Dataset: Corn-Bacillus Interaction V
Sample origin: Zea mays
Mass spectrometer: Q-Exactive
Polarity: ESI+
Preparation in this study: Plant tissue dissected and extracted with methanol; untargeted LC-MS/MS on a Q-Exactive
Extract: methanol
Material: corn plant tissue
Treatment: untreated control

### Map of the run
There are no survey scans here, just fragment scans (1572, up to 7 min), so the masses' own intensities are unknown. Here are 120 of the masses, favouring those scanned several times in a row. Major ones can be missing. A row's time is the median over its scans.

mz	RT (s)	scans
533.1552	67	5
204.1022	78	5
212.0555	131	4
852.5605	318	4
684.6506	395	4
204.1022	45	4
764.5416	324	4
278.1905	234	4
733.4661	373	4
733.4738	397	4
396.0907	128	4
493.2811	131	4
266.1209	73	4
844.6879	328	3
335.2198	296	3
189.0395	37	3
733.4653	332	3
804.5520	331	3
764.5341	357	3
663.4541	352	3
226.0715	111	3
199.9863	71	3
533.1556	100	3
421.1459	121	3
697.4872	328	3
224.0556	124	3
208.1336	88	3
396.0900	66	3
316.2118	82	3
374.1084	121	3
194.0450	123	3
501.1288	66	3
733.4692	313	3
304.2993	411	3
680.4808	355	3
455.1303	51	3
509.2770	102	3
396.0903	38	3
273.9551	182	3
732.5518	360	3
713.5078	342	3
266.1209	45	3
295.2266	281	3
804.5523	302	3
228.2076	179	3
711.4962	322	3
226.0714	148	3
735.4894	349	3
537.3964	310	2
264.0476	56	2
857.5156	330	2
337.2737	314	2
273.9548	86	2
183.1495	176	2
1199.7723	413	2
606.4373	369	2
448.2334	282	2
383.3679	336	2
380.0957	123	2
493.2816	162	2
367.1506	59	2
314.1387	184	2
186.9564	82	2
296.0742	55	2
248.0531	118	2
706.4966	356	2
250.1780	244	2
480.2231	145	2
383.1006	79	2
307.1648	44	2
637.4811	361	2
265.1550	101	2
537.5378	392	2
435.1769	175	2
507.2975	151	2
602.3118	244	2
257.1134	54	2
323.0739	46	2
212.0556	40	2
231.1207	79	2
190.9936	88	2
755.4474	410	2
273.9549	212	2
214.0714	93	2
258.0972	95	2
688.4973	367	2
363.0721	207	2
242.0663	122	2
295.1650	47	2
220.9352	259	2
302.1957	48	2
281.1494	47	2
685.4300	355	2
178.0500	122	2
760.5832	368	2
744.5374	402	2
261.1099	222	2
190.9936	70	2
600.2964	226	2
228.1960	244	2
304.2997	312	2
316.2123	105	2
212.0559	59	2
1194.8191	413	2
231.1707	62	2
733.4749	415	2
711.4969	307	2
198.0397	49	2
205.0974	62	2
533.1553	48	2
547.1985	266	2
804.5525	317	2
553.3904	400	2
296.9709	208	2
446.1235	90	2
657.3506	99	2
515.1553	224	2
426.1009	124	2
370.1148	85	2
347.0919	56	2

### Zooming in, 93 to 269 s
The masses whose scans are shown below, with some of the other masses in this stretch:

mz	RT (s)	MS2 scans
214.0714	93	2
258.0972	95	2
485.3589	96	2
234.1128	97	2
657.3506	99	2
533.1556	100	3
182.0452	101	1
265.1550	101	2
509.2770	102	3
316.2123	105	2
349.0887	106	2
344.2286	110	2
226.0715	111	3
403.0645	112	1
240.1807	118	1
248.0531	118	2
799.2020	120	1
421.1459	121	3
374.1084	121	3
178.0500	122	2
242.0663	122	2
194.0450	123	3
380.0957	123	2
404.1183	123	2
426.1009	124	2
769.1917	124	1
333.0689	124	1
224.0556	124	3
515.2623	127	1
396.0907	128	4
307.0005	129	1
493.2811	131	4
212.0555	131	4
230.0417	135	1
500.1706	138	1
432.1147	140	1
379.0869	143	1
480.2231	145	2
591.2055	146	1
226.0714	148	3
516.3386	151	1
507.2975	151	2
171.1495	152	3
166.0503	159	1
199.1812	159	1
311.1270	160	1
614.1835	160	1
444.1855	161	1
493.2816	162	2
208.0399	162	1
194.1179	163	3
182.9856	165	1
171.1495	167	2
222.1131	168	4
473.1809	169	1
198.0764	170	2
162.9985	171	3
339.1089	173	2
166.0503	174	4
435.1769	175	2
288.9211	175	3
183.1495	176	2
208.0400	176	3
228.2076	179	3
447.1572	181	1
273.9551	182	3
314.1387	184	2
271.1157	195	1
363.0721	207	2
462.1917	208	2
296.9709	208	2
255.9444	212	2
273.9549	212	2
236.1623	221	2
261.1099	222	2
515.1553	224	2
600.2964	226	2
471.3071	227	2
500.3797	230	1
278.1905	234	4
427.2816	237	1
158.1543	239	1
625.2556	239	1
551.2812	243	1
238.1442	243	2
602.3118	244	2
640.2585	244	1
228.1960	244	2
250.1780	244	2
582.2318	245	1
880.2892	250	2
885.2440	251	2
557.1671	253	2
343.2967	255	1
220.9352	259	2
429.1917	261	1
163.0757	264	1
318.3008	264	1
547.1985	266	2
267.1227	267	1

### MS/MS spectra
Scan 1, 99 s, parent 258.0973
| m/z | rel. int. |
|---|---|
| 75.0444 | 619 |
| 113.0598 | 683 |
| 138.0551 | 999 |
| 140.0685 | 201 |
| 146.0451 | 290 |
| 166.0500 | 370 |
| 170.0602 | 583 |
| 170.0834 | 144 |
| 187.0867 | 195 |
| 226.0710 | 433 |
Best ion formula, uncertain: C11H16NO6+. Confidence 0.69.
Fragment ions:
- 75.0444: C3H7O2+ (C8H9NO4 lost)
- 113.0598: C6H9O2+ (C5H7NO4 lost)
- 138.0551: C7H8NO2+ (C4H8O4 lost)
- 146.0451: C5H8NO4+ (C6H8O2 lost)
- 166.0500: C8H8NO3+ (C3H8O3 lost)
- 226.0710: C10H12NO5+ (CH4O lost)

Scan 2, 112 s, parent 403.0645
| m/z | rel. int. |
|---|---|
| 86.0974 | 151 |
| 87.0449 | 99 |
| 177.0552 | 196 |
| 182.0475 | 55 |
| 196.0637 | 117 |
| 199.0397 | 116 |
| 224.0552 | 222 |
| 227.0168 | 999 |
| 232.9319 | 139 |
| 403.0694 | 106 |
Low-mass fragments fit 87.0449 C4H7O2+, 86.0974 C5H12N+. Possible markers: 86.0974 (leucine or isoleucine immonium). No confident formula. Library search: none.

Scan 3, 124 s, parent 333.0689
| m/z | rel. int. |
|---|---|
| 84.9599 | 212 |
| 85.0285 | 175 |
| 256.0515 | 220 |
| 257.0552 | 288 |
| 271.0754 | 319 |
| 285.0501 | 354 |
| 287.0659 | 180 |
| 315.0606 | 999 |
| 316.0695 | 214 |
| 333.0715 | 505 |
Formula candidates: C16H14FN2O3S+, score 0.73. Top candidate: [M+H]+ of C16H13FN2O3S. If C16H14FN2O3S+: assigned product ions: 315.0606 C16H12FN2O2S+, 287.0659 C15H12FN2OS+, 285.0501 C15H10FN2OS+, 271.0754 C16H12FO3+, 257.0552 C14H10FN2S+, 85.0285 C4H5O2+. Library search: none.

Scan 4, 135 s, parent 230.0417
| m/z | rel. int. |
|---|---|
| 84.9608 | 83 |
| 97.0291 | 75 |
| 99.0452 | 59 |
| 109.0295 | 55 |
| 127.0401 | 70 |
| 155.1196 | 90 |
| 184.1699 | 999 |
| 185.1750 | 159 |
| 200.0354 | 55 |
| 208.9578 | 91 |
Low-mass fragments fit 127.0401 C6H7O3+, 109.0295 C6H5O2+, 97.0291 C5H5O2+. No confident formula. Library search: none.

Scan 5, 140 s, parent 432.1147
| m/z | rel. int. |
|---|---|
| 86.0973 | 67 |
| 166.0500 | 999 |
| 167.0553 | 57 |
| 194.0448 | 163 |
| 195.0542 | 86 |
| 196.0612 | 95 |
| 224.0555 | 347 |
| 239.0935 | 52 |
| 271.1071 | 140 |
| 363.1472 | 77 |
Likely formula C17H21NO12 ([M+H]+, ion C17H22NO12+). Confidence 0.78.
Fragment ions:
- 86.0973: C5H12N+
- 166.0500: C8H8NO3+
- 194.0448: C9H8NO4+
- 196.0612: C9H10NO4+
- 224.0555: C10H10NO5+

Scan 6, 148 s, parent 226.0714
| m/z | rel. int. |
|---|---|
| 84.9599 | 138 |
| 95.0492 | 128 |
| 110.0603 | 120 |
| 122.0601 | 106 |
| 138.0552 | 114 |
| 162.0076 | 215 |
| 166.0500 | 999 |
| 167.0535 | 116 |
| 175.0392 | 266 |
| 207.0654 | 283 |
[M+H]+ of C10H11NO5; probably HDMBOA, COc1ccc2c(c1)OC(O)C(=O)N2OC or a near isomer. Confidence 0.71.
Fragment ions:
- 95.0492: C6H7O+ (C4H5NO4 lost)
- 110.0603: C6H8NO+ (C4H4O4 lost)
- 122.0601: C7H8NO+ (C3H4O4 lost)
- 138.0552: C7H8NO2+ (C3H4O3 lost)
- 166.0500: C8H8NO3+ (C2H4O2 lost)
Possible structures for C10H11NO5 [M+H]+ (probability):
- HDMBOA, COc1ccc2c(c1)OC(O)C(=O)N2OC, p=17%
- something else, p=83%

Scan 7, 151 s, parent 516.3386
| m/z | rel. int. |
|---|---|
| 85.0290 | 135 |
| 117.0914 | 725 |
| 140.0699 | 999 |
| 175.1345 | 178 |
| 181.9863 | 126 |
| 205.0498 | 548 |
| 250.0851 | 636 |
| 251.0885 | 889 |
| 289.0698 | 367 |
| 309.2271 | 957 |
Best ion formula, uncertain: C23H50NO11+. This ion alone may not settle the call. Confidence 0.73.
Fragment ions:
- 85.0290: C4H5O2+
- 117.0914: C6H13O2+
- 140.0699: C7H10NO2+
- 205.0498: C11H9O4+
- 309.2271: C15H33O6+

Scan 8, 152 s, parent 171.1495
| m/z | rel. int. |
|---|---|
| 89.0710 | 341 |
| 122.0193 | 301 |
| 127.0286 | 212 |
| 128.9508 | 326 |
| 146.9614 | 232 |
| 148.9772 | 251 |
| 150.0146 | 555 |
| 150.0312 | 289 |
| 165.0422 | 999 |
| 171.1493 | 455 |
Best ion formula, uncertain: C9H19N2O+. The call may need more than this one scan. Much of the strong signal is not assigned to this ion.

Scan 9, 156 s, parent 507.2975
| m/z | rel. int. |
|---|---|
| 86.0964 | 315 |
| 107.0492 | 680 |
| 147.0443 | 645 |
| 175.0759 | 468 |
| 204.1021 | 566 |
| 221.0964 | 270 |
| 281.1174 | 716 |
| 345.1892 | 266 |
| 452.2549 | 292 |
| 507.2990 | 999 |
Likely formula C29H38N4O4 ([M+H]+, ion C29H39N4O4+). This scan alone may not settle the call. Confidence 0.90.
Fragment ions:
- 86.0964: C5H12N+
- 107.0492: C7H7O+
- 147.0443: C9H7O2+
- 175.0759: C11H11O2+
- 204.1021: C12H14NO2+
- 221.0964: C16H13O+
- 281.1174: C18H17O3+
- 452.2549: C26H34N3O4+ (C3H5N lost)
- 507.2990: C29H39N4O4+ (precursor)
Possible structures for C29H38N4O4 [M+H]+ (probability):
- O=C1CC(c2ccc(O)cc2)N2CCCN(CCCCN(C(=O)C=Cc3ccc(O)cc3)CCCN1)C2 (in silico), p=15%
- something else, p=85%

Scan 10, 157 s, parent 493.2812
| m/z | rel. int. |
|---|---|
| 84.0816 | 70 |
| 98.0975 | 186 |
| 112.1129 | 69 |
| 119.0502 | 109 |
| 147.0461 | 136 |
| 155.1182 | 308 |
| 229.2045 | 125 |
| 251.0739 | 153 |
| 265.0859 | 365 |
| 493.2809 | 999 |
[M+H]+ of C28H36N4O4; a weak lead is O=C1C2c3cc(ccc3OC2c2ccc(O)cc2)C2CC(O)=NCCCN1CCCCNCCCN2 or something close to it. Confidence 0.51. Class: 2-arylbenzofuran flavonoids.
Fragment ions:
- 84.0816: C5H10N+
- 98.0975: C6H12N+
- 112.1129: C7H14N+
- 119.0502: C8H7O+
- 155.1182: C8H15N2O+
- 265.0859: C17H13O3+
- 493.2809: C28H37N4O4+ (precursor)
Possible structures for C28H36N4O4 [M+H]+ (probability):
- O=C1C2c3cc(ccc3OC2c2ccc(O)cc2)C2CC(O)=NCCCN1CCCCNCCCN2, p=38%
- O=C1CC2NCCCNCCCCN(CCCN1)C(=O)C=Cc1ccc(O)c(c1)Oc1ccc2cc1, p=10%
- O=C1CC2NCCCNCCCCN(CCCN1)C(=O)C1c3c(cccc32)OC1c1ccc(O)cc1, p=5%
- something else, p=47%

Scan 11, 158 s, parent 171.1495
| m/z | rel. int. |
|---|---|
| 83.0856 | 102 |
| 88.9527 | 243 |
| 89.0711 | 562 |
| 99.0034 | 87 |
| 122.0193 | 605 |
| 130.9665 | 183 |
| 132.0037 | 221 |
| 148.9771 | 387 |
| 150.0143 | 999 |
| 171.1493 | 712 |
Best ion formula, uncertain: C9H19N2O+. The call may need more than this one scan. Much of the strong signal is not assigned to this ion.

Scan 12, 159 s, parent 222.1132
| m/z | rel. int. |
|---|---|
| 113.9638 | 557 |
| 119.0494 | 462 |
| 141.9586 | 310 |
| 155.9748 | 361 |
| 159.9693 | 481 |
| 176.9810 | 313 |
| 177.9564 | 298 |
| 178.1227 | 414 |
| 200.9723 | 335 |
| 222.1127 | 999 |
Best ion formula, uncertain: C12H16NO3+. Much of the strong signal is not assigned to this ion.

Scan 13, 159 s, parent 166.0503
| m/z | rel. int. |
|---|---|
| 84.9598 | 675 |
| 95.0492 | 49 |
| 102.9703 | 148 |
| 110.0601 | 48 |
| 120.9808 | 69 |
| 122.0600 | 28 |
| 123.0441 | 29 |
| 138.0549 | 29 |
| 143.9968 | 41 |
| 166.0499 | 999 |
Composition C8H8NO3+; not identified further. May be an in-source fragment.

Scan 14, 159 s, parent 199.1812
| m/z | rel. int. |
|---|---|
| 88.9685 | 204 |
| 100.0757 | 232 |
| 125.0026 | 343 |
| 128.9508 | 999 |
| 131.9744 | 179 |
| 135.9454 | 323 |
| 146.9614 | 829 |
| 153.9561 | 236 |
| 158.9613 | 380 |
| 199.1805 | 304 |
Best ion formula, uncertain: C11H23N2O+. The call may need more than this one scan. Much of the strong signal is not assigned to this ion.

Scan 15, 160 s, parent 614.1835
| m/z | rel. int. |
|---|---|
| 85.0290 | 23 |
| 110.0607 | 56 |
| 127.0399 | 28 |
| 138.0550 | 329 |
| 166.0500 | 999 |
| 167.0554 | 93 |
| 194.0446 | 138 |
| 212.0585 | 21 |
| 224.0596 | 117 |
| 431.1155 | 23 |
Low-mass fragments fit 110.0607 C6H8NO+. Formula candidates: C34H32NO8S+, score 0.12. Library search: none.

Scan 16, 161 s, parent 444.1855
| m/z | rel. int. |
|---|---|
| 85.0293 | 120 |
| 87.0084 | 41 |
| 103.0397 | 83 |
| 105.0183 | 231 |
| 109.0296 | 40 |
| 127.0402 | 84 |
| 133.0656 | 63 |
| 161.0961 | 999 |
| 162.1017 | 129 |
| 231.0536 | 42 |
Likely formula C20H26O10 ([M+NH4]+, ion C20H30NO10+). This scan alone may not settle the call. Confidence 0.86.
Fragment ions:
- 85.0293: C4H5O2+
- 87.0084: C3H3O3+
- 103.0397: C4H7O3+
- 105.0183: C3H5O4+
- 133.0656: C9H9O+
- 161.0961: C11H13O+

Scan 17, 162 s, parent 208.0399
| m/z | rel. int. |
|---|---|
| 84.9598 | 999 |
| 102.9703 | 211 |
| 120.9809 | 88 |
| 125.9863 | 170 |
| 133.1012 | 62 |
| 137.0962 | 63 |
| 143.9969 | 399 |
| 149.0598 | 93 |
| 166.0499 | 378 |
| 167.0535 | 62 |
Likely calcium adduct ion: CaC7H10N3O2+. This scan alone may not settle the call. Confidence 0.79.

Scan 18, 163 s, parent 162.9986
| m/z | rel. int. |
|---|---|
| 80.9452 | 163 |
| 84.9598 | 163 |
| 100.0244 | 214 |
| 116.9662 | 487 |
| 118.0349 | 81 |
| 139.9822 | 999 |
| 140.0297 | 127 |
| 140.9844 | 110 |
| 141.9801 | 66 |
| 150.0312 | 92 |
Reads as inorganic or metal-containing ion. Confidence 0.80.

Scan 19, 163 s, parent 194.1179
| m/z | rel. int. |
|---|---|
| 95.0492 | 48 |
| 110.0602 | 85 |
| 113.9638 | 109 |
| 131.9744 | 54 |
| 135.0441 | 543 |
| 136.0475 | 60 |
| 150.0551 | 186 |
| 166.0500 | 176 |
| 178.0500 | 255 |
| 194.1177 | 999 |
Likely formula C11H15NO2 ([M+H]+, ion C11H16NO2+). Confidence 0.72.
Fragment ions:
- 95.0492: C6H7O+ (C5H9NO lost)
- 110.0602: C6H8NO+ (C5H8O lost)
- 135.0441: C8H7O2+ (C3H9N lost)
- 150.0551: C8H8NO2+ (C3H8 lost)
- 194.1177: C11H16NO2+ (precursor)

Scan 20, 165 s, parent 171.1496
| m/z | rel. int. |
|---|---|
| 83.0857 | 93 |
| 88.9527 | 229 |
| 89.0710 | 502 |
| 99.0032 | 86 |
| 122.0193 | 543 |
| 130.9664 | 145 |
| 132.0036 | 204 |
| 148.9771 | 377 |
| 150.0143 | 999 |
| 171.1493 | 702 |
Best ion formula, uncertain: C9H19N2O+. The call may need more than this one scan. Much of the strong signal is not assigned to this ion.

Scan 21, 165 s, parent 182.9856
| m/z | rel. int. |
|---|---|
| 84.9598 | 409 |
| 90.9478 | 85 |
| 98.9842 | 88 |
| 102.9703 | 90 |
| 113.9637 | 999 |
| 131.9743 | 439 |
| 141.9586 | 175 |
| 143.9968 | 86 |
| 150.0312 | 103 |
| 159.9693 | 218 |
Reads as inorganic or metal-containing ion. Confidence 0.80.

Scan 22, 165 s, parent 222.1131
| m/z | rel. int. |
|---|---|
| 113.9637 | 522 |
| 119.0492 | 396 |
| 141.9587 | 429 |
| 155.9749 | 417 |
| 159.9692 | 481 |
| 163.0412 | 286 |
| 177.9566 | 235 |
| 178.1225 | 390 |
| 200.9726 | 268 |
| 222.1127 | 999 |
Composition C12H16NO3+; not identified further. This scan alone may not settle the call. Much of the strong signal is not assigned to this ion.

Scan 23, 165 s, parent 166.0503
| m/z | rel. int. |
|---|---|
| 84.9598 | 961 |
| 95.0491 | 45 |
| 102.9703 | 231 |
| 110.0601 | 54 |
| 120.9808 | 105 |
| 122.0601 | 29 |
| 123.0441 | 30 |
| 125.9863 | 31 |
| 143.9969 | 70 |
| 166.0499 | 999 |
Likely calcium adduct ion: CaC2H12N3O3+. Confidence 0.59.

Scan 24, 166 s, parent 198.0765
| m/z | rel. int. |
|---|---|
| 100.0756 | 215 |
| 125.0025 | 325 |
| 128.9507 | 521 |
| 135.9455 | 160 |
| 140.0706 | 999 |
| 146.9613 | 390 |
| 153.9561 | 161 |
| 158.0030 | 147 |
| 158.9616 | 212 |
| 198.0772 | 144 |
Best ion formula, uncertain: C9H12NO4+. The call may need more than this one scan. Much of the strong signal is not assigned to this ion.

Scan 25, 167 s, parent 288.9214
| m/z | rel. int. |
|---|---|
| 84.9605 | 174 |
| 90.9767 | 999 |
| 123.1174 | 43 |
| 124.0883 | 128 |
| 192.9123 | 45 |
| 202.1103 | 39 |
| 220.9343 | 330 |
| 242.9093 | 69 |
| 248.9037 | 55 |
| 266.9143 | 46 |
Reads as inorganic or metal-containing ion. Confidence 0.80.

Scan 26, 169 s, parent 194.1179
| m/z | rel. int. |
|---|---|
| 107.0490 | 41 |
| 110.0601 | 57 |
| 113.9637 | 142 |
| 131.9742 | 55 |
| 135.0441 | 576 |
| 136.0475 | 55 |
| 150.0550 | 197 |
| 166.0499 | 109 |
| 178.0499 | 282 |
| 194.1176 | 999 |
Likely formula C11H15NO2 ([M+H]+, ion C11H16NO2+). Confidence 0.73.
Fragment ions:
- 107.0490: C7H7O+ (C4H9NO lost)
- 110.0601: C6H8NO+ (C5H8O lost)
- 135.0441: C8H7O2+ (C3H9N lost)
- 150.0550: C8H8NO2+ (C3H8 lost)
- 194.1176: C11H16NO2+ (precursor)

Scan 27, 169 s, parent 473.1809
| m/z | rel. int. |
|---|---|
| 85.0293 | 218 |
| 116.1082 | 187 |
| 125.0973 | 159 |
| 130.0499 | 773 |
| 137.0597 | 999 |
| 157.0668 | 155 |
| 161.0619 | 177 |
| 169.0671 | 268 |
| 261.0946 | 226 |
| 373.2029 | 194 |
Low-mass fragments fit 130.0499 C5H8NO3+, 85.0293 C4H5O2+. No confident formula. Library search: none.

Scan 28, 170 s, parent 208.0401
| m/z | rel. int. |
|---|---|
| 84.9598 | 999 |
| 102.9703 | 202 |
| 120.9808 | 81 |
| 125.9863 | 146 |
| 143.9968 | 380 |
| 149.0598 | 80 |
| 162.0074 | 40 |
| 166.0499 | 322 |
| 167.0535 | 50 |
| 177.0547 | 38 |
Likely calcium adduct ion: CaC7H10N3O2+. This scan alone may not settle the call. Confidence 0.77.

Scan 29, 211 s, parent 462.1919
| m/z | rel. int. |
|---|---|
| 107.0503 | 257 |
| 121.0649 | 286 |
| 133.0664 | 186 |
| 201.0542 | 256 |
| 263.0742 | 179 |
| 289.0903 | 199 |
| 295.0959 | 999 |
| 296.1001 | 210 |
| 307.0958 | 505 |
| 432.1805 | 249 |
Likely formula C27H27NO6 ([M+H]+, ion C27H28NO6+). Confidence 0.90. Class: 2-arylbenzofuran flavonoids.
Fragment ions:
- 121.0649: C8H9O+
- 201.0542: C12H9O3+
- 295.0959: C18H15O4+ (C9H13NO2 lost)
- 307.0958: C19H15O4+ (C8H13NO2 lost)
- 432.1805: C26H26NO5+ (CH2O lost)
Possible structures for C27H27NO6 [M+H]+ (probability):
- COc1cc(C=CC(=O)NCCc2ccc(O)cc2)cc2c1OC(c1ccc(O)cc1)C2CO (in silico), p=15%
- something else, p=85%

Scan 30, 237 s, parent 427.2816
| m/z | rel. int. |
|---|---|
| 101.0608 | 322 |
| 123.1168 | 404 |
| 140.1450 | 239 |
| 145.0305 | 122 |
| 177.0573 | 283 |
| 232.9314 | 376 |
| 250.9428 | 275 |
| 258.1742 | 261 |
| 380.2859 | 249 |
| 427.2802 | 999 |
Low-mass fragments fit 123.1168 C9H15+. No confident formula. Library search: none.

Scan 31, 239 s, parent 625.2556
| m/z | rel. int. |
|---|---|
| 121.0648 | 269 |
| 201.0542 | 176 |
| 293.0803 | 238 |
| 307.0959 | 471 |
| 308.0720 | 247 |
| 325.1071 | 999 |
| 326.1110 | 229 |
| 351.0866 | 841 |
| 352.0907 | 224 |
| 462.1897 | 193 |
Formula C36H36N2O8, ion [M+H]+. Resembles Grossamide or its isomer (COc1cc(C2Oc3c(OC)cc(C=CC(=O)NCCc4ccc(O)cc4)cc3C2C(=O)NCCc2ccc(O)cc2)ccc1O) but not peak for peak; possibly an isomer.
Fragment ions:
- 121.0648: C8H9O+
- 307.0959: C19H15O4+
- 325.1071: C19H17O5+
- 351.0866: C20H15O6+
- 462.1897: C27H28NO6+ (C9H9NO2 lost)

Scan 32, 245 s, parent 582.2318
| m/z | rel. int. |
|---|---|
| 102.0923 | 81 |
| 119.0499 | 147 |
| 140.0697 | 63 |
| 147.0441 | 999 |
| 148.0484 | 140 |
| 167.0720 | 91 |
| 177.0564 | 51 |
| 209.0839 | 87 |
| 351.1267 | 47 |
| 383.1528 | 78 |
Likely formula C31H32O10 ([M+NH4]+, ion C31H36NO10+). Confidence 0.74.
Fragment ions:
- 119.0499: C8H7O+
- 147.0441: C9H7O2+

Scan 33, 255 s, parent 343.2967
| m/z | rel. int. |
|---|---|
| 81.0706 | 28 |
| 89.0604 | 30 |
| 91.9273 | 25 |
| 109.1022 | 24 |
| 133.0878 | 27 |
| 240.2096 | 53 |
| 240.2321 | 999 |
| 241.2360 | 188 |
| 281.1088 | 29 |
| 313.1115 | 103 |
Composition C19H39N2O3+; not identified further. Confidence 1.00. Class: Carboxylic acids and derivatives.
Fragment ions:
- 240.2321: C15H30NO+ (C4H9NO2 lost)

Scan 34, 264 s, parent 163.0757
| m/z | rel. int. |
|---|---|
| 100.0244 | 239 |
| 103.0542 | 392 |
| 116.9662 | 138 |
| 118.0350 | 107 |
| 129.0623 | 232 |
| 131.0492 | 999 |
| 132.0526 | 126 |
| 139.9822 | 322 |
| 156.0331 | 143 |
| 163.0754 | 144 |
Likely formula C10H10O2 ([M+H]+, ion C10H11O2+). Confidence 0.90.
Fragment ions:
- 103.0542: C8H7+ (C2H4O2 lost)
- 131.0492: C9H7O+ (CH4O lost)
- 163.0754: C10H11O2+ (precursor)
Possible structures for C10H10O2 [M+H]+ (probability):
- Methylcinnamate, COC(=O)C=Cc1ccccc1, p=26%
- 2-Methoxy-4-allylidene-2,5-cyclohexadiene-1-one, C=CC=C1C=CC(=O)C(OC)=C1, p=9%
- methyl 2-(7-bicyclo[2.2.1]hepta-2,5-dienylidene)acetate, COC(=O)C=C1C2C=CC1C=C2, p=4%
- something else, p=61%

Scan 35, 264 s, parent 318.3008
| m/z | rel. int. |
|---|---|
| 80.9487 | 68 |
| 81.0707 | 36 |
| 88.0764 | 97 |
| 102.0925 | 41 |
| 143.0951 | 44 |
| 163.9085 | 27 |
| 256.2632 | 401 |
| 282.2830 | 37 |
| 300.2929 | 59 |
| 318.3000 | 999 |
Composition C18H40NO3+; not identified further. Confidence 0.99.
Fragment ions:
- 81.0707: C6H9+
- 88.0764: C4H10NO+
- 256.2632: C16H34NO+ (C2H6O2 lost)
- 318.3000: C18H40NO3+ (precursor)

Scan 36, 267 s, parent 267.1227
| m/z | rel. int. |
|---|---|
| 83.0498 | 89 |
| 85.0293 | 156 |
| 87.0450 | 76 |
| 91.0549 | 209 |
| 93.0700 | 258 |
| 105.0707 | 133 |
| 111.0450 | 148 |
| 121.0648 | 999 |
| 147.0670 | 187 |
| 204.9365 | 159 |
Composition C14H19O5+; not identified further. Confidence 0.99.
Fragment ions:
- 83.0498: C5H7O+ (C9H12O4 lost)
- 85.0293: C4H5O2+ (C10H14O3 lost)
- 87.0450: C4H7O2+ (C10H12O3 lost)
- 91.0549: C7H7+ (C7H12O5 lost)
- 93.0700: C7H9+ (C7H10O5 lost)
- 105.0707: C8H9+ (C6H10O5 lost)
- 111.0450: C6H7O2+ (C8H12O3 lost)
- 121.0648: C8H9O+ (C6H10O4 lost)

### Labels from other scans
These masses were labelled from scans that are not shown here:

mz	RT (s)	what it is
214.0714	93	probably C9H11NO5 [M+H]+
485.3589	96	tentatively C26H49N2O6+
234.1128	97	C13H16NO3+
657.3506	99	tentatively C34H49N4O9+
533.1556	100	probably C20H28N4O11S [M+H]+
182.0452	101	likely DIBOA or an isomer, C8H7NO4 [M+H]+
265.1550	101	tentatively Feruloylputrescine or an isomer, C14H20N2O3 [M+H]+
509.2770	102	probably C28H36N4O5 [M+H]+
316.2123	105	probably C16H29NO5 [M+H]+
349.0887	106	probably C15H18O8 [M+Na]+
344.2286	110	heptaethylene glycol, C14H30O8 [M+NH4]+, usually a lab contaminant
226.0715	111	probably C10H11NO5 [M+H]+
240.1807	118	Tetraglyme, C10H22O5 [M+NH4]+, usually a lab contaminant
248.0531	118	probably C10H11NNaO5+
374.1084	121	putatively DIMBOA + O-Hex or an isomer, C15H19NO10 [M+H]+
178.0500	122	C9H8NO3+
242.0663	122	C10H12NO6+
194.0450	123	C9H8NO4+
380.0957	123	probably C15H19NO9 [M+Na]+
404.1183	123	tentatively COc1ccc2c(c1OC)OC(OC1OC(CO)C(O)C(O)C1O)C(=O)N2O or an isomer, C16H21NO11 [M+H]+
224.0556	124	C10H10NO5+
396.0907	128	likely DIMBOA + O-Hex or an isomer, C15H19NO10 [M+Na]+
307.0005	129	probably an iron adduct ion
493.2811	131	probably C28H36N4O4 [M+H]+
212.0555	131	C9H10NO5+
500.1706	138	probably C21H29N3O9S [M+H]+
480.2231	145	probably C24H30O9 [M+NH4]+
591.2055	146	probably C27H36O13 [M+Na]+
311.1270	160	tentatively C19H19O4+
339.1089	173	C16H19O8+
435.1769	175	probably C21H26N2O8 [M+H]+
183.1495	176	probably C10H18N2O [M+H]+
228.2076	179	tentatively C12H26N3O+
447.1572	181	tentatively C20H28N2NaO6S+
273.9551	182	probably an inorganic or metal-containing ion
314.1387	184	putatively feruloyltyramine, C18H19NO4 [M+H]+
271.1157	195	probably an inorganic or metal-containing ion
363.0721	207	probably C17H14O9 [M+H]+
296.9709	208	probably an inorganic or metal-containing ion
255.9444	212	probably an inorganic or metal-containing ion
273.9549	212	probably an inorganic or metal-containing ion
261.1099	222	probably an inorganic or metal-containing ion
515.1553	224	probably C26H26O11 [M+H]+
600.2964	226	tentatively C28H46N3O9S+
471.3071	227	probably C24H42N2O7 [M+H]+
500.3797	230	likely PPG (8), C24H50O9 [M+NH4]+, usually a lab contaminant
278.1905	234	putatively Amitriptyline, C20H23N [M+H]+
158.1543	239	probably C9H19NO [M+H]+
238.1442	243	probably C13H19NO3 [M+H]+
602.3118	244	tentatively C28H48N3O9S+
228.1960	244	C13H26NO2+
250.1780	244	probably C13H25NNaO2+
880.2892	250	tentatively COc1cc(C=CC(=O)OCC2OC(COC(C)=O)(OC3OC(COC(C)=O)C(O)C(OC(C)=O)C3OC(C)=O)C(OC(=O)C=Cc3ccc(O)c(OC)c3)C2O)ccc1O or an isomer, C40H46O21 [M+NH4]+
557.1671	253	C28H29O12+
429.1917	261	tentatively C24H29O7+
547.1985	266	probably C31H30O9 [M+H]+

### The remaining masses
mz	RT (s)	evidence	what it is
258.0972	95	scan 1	tentatively C11H16NO6+
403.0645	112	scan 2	no label
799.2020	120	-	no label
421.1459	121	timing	probably [M+NH4]+ of the molecule that gives 404.1183 (C16H21NO11)
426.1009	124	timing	probably [M+Na]+ of the molecule that gives 404.1183 (C16H21NO11)
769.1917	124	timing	probably [2M+Na]+ of the molecule that gives 374.1084 (putatively DIMBOA + O-Hex or an isomer)
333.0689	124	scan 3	no label
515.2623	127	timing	probably [M+Na]+ of the molecule that gives 493.2811 (C28H36N4O4)
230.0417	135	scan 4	no label
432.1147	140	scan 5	probably C17H21NO12 [M+H]+
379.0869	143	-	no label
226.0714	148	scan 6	likely HDMBOA or an isomer, C10H11NO5 [M+H]+
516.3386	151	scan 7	tentatively C23H50NO11+
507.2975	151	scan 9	probably C29H38N4O4 [M+H]+
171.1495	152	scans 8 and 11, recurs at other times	tentatively C9H19N2O+ (the spectrum may be mixed) (perhaps background, or a peak's tail)
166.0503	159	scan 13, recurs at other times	probably C8H8NO3+ (perhaps background, or a peak's tail)
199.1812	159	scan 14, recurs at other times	tentatively C11H23N2O+ (the spectrum may be mixed) (perhaps background, or a peak's tail)
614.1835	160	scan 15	no label
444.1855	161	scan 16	probably C20H26O10 [M+NH4]+
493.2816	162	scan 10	tentatively O=C1C2c3cc(ccc3OC2c2ccc(O)cc2)C2CC(O)=NCCCN1CCCCNCCCN2 or an isomer, C28H36N4O4 [M+H]+
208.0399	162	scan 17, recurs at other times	probably a calcium adduct ion (perhaps background, or a peak's tail)
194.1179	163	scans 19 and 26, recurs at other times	probably C11H15NO2 [M+H]+ (perhaps background, or a peak's tail)
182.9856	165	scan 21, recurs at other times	probably an inorganic or metal-containing ion (perhaps background, or a peak's tail)
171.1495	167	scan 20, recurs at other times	tentatively C9H19N2O+ (the spectrum may be mixed) (perhaps background, or a peak's tail)
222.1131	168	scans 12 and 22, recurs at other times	tentatively C12H16NO3+ (the spectrum may be mixed) (perhaps background, or a peak's tail)
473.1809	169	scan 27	no label
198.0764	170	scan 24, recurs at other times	tentatively C9H12NO4+ (the spectrum may be mixed) (perhaps background, or a peak's tail)
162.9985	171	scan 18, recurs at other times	probably an inorganic or metal-containing ion (perhaps background, or a peak's tail)
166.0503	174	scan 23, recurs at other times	probably a calcium adduct ion (perhaps background, or a peak's tail)
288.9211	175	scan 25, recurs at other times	probably an inorganic or metal-containing ion (perhaps background, or a peak's tail)
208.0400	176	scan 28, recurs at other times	probably a calcium adduct ion (perhaps background, or a peak's tail)
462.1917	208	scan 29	probably C27H27NO6 [M+H]+
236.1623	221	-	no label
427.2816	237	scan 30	no label
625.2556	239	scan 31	tentatively Grossamide or its isomer, C36H36N2O8 [M+H]+
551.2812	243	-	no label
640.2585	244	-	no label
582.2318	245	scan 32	probably C31H32O10 [M+NH4]+
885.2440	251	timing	probably [M+Na]+ of the molecule that gives 880.2892 (C40H46O21)
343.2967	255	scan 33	C19H39N2O3+
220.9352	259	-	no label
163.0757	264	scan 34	probably C10H10O2 [M+H]+
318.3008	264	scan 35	C18H40NO3+
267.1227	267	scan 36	C14H19O5+

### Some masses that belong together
- At 121 s, 2 masses probably come from one molecule, putatively DIMBOA + O-Hex or an isomer (C15H19NO10): 374.1084 [M+H]+ and 769.1917 [2M+Na]+.
- At 123 s, 3 masses probably come from one molecule, tentatively COc1ccc2c(c1OC)OC(OC1OC(CO)C(O)C(O)C1O)C(=O)N2O or an isomer (C16H21NO11): 404.1183 [M+H]+, 426.1009 [M+Na]+ and 421.1459 [M+NH4]+.
- At 131 s, 2 masses probably come from one molecule, C28H36N4O4: 493.2811 [M+H]+ and 515.2623 [M+Na]+.
- At 250 s, 2 masses probably come from one molecule, tentatively COc1cc(C=CC(=O)OCC2OC(COC(C)=O)(OC3OC(COC(C)=O)C(O)C(OC(C)=O)C3OC(C)=O)C(OC(=O)C=Cc3ccc(O)c(OC)c3)C2O)ccc1O or an isomer (C40H46O21): 880.2892 [M+NH4]+ and 885.2440 [M+Na]+.